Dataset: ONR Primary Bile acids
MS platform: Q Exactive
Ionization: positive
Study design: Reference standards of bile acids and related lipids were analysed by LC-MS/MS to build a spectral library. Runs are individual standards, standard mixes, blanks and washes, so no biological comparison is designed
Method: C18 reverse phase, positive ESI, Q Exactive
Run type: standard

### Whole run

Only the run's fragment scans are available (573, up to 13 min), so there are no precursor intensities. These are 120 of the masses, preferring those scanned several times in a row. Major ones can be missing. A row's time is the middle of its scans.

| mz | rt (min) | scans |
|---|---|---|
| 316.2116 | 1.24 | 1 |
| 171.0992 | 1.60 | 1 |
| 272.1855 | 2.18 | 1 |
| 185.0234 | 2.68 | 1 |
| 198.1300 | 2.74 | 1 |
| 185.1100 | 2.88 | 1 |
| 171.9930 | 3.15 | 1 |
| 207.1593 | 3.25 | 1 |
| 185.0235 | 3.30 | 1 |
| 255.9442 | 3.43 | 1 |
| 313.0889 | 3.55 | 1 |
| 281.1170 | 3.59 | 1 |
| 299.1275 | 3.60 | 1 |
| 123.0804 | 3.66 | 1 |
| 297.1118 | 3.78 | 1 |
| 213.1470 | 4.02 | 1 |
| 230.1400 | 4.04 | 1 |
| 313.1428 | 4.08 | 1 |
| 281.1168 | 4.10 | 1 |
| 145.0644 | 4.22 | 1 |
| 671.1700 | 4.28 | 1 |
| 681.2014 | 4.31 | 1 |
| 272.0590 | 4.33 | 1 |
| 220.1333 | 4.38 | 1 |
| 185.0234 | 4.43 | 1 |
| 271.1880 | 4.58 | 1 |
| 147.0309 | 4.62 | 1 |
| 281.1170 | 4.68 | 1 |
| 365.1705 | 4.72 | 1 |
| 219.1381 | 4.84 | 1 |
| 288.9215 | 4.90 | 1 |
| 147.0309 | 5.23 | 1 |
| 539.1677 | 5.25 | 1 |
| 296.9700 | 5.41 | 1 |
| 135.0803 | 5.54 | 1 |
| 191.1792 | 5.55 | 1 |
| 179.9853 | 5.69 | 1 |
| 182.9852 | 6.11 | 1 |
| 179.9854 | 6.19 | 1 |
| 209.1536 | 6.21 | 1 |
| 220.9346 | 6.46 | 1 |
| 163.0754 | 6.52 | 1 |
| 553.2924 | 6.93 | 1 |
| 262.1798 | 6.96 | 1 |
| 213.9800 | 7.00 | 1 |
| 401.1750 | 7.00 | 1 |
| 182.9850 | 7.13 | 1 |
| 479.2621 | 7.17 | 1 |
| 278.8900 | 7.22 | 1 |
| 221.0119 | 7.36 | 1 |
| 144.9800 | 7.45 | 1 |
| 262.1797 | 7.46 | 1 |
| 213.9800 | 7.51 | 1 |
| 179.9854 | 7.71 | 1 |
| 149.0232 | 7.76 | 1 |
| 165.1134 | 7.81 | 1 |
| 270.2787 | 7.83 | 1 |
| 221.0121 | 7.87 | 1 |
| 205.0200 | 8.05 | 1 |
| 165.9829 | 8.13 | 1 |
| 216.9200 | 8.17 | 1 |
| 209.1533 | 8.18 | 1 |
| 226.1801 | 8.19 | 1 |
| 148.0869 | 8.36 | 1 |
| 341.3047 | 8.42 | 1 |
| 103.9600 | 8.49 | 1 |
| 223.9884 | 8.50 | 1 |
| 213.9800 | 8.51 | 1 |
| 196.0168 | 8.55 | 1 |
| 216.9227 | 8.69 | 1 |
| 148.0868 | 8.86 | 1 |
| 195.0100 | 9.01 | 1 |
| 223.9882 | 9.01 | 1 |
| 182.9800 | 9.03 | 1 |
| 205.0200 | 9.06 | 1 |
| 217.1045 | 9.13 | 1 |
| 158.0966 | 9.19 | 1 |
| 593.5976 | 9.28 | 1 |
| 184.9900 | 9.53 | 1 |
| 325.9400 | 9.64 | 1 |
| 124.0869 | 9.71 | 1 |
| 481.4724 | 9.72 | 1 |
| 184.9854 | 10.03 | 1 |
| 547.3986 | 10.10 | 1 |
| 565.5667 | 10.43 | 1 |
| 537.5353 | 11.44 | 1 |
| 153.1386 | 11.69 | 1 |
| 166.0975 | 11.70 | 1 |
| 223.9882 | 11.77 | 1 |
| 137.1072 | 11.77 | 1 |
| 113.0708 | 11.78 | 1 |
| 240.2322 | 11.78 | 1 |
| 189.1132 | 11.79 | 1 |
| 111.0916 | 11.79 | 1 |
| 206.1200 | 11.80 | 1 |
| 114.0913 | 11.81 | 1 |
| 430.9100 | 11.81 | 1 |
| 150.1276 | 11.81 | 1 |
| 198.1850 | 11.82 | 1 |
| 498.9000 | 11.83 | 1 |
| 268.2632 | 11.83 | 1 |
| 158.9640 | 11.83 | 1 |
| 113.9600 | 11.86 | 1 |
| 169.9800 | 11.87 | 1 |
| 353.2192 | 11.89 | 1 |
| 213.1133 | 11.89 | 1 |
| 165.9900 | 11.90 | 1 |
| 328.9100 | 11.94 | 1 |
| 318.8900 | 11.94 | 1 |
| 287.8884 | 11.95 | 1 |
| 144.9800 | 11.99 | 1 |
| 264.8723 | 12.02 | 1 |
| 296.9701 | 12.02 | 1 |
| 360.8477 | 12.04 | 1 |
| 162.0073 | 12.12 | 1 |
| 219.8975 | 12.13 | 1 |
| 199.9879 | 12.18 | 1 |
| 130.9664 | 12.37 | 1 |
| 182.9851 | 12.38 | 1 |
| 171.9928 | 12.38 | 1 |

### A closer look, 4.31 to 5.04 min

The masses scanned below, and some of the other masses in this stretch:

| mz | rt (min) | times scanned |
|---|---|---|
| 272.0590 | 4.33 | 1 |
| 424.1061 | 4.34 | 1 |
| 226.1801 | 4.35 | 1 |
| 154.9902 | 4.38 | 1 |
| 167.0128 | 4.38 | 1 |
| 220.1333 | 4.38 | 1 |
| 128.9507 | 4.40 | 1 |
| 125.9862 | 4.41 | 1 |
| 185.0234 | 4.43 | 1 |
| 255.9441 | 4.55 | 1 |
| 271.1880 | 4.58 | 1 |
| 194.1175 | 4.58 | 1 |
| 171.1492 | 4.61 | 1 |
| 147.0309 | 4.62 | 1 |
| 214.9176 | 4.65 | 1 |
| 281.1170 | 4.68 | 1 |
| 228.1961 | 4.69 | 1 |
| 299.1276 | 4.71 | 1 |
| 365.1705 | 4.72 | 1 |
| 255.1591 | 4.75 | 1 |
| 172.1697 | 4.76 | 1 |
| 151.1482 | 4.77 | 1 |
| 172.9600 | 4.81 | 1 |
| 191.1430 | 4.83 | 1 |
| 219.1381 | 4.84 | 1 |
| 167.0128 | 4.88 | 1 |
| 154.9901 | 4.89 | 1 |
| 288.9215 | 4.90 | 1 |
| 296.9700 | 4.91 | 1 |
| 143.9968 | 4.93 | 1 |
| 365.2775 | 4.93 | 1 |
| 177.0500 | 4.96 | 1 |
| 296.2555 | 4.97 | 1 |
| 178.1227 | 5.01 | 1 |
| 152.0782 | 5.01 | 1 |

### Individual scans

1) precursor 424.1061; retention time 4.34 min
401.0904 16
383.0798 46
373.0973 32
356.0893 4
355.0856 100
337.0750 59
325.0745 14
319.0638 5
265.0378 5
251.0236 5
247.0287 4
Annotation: Candidate ion formulas, none certain: C22H19ClN3O4+ 0.09.

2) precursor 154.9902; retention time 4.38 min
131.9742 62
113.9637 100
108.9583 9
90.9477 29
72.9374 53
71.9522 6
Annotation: Reads as inorganic or metal-containing ion. (p = 0.80)

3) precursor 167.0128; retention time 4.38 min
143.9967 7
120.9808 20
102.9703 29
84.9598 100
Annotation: Reads as inorganic or metal-containing ion. (p = 0.80)

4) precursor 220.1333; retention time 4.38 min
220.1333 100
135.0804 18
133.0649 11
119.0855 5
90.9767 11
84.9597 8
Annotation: The ion is C13H18NO2+. (p = 0.97).
Annotated peaks: 220.1333 C13H18NO2+ (precursor) | 135.0804 C9H11O+ | 133.0649 C9H9O+ | 119.0855 C9H11+

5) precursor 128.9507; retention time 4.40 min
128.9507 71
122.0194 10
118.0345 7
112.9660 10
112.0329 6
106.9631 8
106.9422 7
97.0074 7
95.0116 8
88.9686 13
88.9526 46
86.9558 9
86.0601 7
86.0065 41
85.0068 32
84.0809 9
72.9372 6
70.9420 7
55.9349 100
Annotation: Reads as inorganic or metal-containing ion. (p = 0.80)

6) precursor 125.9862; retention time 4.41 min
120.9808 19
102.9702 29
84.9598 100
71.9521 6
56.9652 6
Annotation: Probably not a sample metabolite as such: calcium adduct ion, CaC3H4NO2+. (p = 0.65)

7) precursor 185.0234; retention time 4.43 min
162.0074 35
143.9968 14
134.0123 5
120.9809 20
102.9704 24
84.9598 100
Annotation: Probably not a sample metabolite as such: calcium adduct ion, CaC5H9N2O3+. (p = 0.93)

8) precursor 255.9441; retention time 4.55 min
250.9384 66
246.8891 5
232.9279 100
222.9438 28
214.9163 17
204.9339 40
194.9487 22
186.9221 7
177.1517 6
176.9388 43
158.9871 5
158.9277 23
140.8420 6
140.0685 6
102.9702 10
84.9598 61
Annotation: Reads as inorganic or metal-containing ion. (p = 0.80)

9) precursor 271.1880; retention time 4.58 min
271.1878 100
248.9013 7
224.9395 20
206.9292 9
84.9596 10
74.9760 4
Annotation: Reads as inorganic or metal-containing ion. This scan alone may not settle the call. (p = 0.78)

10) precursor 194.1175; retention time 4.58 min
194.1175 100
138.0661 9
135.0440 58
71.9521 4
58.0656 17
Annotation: Tentatively (4-carboxyphenyl)methyl-trimethylazanium, C[N+](C)(C)Cc1ccc(C(=O)O)cc1 (C11H16NO2, [M]+). (p = 0.56).
Candidates for C11H16NO2 [M]+, with the chance of each: (4-carboxyphenyl)methyl-trimethylazanium, C[N+](C)(C)Cc1ccc(C(=O)O)cc1, p=56% | (3-carboxyphenyl)methyl-trimethylazanium, C[N+](C)(C)Cc1cccc(C(=O)O)c1, p=6% | other, p=38%
Annotated peaks: 194.1175 C11H16NO2+ (precursor) | 135.0440 C8H7O2+ | 58.0656 C3H8N+

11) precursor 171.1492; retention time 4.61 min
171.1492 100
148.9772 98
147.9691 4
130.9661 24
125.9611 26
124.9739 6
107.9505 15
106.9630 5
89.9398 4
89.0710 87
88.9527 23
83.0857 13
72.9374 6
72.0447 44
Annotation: Best ion formula, uncertain: C9H19N2O+.

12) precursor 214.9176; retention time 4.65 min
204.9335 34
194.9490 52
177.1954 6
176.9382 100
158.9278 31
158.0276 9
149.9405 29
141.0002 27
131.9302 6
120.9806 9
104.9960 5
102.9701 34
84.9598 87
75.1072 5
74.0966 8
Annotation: Reads as inorganic or metal-containing ion. (p = 0.80)

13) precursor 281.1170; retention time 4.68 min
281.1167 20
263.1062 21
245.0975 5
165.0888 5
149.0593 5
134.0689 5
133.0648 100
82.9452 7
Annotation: The ion is C18H17O3+. (p = 0.98). Class: Furanoid lignans.
Annotated peaks: 281.1167 C18H17O3+ (precursor) | 263.1062 C18H15O2+ | 149.0593 C9H9O2+ | 133.0648 C9H9O+

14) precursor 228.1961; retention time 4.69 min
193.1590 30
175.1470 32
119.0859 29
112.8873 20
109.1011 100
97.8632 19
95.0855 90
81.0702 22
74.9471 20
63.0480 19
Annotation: The ion is C13H26NO2+. This scan alone may not settle the call. (p = 0.98).
Annotated peaks: 193.1590 C13H21O+ | 119.0859 C9H11+ | 109.1011 C8H13+ | 95.0855 C7H11+ | 81.0702 C6H9+

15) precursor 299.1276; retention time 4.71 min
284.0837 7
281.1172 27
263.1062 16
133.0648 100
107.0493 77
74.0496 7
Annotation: [M+H]+ of C18H18O4: Enterolactone, O=C1OCC(Cc2cccc(O)c2)C1Cc1cccc(O)c1, or an isomer much like it. (p = 0.91). Class: Furanoid lignans.
Candidates for C18H18O4 [M+H]+, with the chance of each: Enterolactone, O=C1OCC(Cc2cccc(O)c2)C1Cc1cccc(O)c1, p=44% | other, p=56%
Annotated peaks: 281.1172 C18H17O3+ | 263.1062 C18H15O2+ | 133.0648 C9H9O+ | 107.0493 C7H7O+

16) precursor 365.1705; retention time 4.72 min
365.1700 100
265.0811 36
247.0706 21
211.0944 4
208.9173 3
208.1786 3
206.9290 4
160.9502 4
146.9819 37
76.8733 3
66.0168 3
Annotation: [M+Na]+ of C14H31O7P, probably bis(2-butoxyethyl) 2-hydroxyethyl phosphate, CCCCOCCOP(=O)(OCCO)OCCOCCCC. (p = 0.71).
Candidates for C14H31O7P [M+Na]+, with the chance of each: bis(2-butoxyethyl) 2-hydroxyethyl phosphate, CCCCOCCOP(=O)(OCCO)OCCOCCCC, p=71% | other, p=29%
Annotated peaks: 365.1700 C14H31NaO7P+ (precursor) | 265.0811 C8H19NaO6P+ | 247.0706 C8H17NaO5P+ | 146.9819 C2H5NaO4P+

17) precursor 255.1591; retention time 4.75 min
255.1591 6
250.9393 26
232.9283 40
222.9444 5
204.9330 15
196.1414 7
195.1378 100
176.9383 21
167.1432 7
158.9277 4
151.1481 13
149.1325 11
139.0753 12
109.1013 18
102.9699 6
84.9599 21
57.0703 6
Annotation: C14H23O4+; most likely C14H22O4 as [M+H]+. No structure assigned. (p = 0.89).
Annotated peaks: 255.1591 C14H23O4+ (precursor) | 195.1378 C12H19O2+ | 167.1432 C11H19O+ | 151.1481 C11H19+ | 149.1325 C11H17+ | 139.0753 C8H11O2+ | 109.1013 C8H13+ | 57.0703 C4H9+

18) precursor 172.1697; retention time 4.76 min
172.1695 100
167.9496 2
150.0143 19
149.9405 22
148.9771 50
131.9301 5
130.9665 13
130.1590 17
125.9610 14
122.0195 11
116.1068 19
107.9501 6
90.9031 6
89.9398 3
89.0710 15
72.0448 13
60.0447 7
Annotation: C10H22NO+; most likely C10H21NO as [M+H]+. No structure assigned.

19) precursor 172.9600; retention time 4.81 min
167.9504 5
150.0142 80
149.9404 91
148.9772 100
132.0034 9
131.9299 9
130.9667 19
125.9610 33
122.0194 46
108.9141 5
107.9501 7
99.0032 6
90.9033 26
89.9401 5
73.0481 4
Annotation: Reads as inorganic or metal-containing ion. (p = 0.80)

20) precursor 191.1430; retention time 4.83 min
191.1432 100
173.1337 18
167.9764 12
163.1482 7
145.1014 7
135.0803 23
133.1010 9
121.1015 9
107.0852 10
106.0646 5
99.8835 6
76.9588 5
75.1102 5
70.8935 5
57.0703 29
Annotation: C13H19O+; most likely C13H18O as [M+H]+. No structure assigned. (p = 0.82).
Annotated peaks: 191.1432 C13H19O+ (precursor) | 163.1482 C12H19+ | 145.1014 C11H13+ | 135.0803 C9H11O+ | 133.1010 C10H13+ | 121.1015 C9H13+ | 107.0852 C8H11+ | 57.0703 C4H9+

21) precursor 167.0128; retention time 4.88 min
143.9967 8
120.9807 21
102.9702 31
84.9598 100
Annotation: Reads as inorganic or metal-containing ion. (p = 0.80)

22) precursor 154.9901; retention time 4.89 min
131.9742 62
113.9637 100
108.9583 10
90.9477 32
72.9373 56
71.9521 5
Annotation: Reads as inorganic or metal-containing ion. (p = 0.80)

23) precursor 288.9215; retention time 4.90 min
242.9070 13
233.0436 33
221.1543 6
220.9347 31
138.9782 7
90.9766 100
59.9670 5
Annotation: Reads as inorganic or metal-containing ion. This scan alone may not settle the call. (p = 0.78)

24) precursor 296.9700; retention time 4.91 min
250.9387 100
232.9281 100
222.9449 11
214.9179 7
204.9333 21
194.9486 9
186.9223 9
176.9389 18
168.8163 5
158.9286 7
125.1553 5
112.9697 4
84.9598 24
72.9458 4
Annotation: Reads as inorganic or metal-containing ion. (p = 0.80)

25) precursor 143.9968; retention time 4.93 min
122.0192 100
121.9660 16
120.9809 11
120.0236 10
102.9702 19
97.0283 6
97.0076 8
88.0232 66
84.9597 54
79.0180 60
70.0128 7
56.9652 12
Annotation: Not annotated.

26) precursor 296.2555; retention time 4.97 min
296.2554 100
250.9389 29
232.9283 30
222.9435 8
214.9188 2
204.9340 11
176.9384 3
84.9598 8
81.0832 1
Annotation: Reads as inorganic or metal-containing ion. (p = 0.80)

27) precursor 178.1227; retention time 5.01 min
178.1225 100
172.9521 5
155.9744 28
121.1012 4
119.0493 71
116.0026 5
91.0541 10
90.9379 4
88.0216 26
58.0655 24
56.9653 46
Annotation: Best ion formula, uncertain: C11H16NO+. (p = 0.71).
Candidates for C11H16NO [M]+, with the chance of each: trimethyl(phenacyl)azanium, C[N+](C)(C)CC(=O)c1ccccc1, p=10% | (2-formylphenyl)methyl-trimethylazanium, C[N+](C)(C)Cc1ccccc1C=O, p=7% | (3-formylphenyl)methyl-trimethylazanium, C[N+](C)(C)Cc1cccc(C=O)c1, p=6% | (4-formylphenyl)methyl-trimethylazanium, C[N+](C)(C)Cc1ccc(C=O)cc1, p=5% | other, p=72%
Annotated peaks: 178.1225 C11H16NO+ (precursor) | 121.1012 C9H13+ | 119.0493 C8H7O+ | 91.0541 C7H7+ | 58.0655 C3H8N+

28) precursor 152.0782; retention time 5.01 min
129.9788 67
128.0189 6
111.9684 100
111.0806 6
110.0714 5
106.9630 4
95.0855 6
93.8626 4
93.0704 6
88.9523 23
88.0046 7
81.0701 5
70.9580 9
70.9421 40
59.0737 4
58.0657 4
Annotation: No annotation.

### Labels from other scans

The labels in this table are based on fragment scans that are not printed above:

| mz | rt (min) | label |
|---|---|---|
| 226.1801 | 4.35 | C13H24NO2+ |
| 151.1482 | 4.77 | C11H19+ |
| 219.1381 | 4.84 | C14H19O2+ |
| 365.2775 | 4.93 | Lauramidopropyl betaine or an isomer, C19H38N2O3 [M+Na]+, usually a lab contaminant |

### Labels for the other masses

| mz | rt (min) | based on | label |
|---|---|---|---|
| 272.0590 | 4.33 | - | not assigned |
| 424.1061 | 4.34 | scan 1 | not assigned |
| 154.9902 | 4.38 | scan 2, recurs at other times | probably an inorganic or metal-containing ion (perhaps background, or a peak's tail) |
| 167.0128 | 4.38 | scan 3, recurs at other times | probably an inorganic or metal-containing ion (perhaps background, or a peak's tail) |
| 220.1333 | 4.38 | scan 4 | C13H18NO2+ |
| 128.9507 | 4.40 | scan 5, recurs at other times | probably an inorganic or metal-containing ion (perhaps background, or a peak's tail) |
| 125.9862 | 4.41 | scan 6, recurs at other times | probably a calcium adduct ion (perhaps background, or a peak's tail) |
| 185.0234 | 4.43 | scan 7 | probably a calcium adduct ion |
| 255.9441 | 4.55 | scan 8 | probably an inorganic or metal-containing ion |
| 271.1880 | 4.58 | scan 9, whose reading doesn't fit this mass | not assigned |
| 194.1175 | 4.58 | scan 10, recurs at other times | tentatively (4-carboxyphenyl)methyl-trimethylazanium, C11H16NO2 [M]+, usually a lab contaminant (perhaps background, or a peak's tail) |
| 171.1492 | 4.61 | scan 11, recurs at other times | tentatively C9H19N2O+ (perhaps background, or a peak's tail) |
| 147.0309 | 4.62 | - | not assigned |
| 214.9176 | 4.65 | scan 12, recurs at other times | probably an inorganic or metal-containing ion (perhaps background, or a peak's tail) |
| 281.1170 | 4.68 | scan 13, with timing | probably [M+H-H2O]+ of the molecule that gives 299.1276 (Enterolactone or an isomer) |
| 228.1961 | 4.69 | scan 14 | probably C13H26NO2+ |
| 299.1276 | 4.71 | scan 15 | Enterolactone or an isomer, C18H18O4 [M+H]+ |
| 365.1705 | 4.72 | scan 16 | likely bis(2-butoxyethyl) 2-hydroxyethyl phosphate, C14H31O7P [M+Na]+, usually a lab contaminant |
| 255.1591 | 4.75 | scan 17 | probably C14H22O4 [M+H]+ |
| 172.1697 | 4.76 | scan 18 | probably C10H21NO [M+H]+ |
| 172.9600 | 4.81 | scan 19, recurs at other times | probably an inorganic or metal-containing ion (perhaps background, or a peak's tail) |
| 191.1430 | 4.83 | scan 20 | probably C13H18O [M+H]+ |
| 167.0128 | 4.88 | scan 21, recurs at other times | probably an inorganic or metal-containing ion (perhaps background, or a peak's tail) |
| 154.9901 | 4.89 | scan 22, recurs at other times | probably an inorganic or metal-containing ion (perhaps background, or a peak's tail) |
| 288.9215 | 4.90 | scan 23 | probably an inorganic or metal-containing ion |
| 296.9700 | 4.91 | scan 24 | probably an inorganic or metal-containing ion |
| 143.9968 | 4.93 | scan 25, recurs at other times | not assigned (perhaps background, or a peak's tail) |
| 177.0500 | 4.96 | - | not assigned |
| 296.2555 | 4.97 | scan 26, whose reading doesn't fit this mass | not assigned |
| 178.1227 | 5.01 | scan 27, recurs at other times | tentatively C11H16NO+ (perhaps background, or a peak's tail) |
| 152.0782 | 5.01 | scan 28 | not assigned |

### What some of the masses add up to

- At 4.71 min, 2 masses probably come from one molecule, Enterolactone or an isomer (C18H18O4): 299.1276 [M+H]+ and 281.1170 [M+H-H2O]+.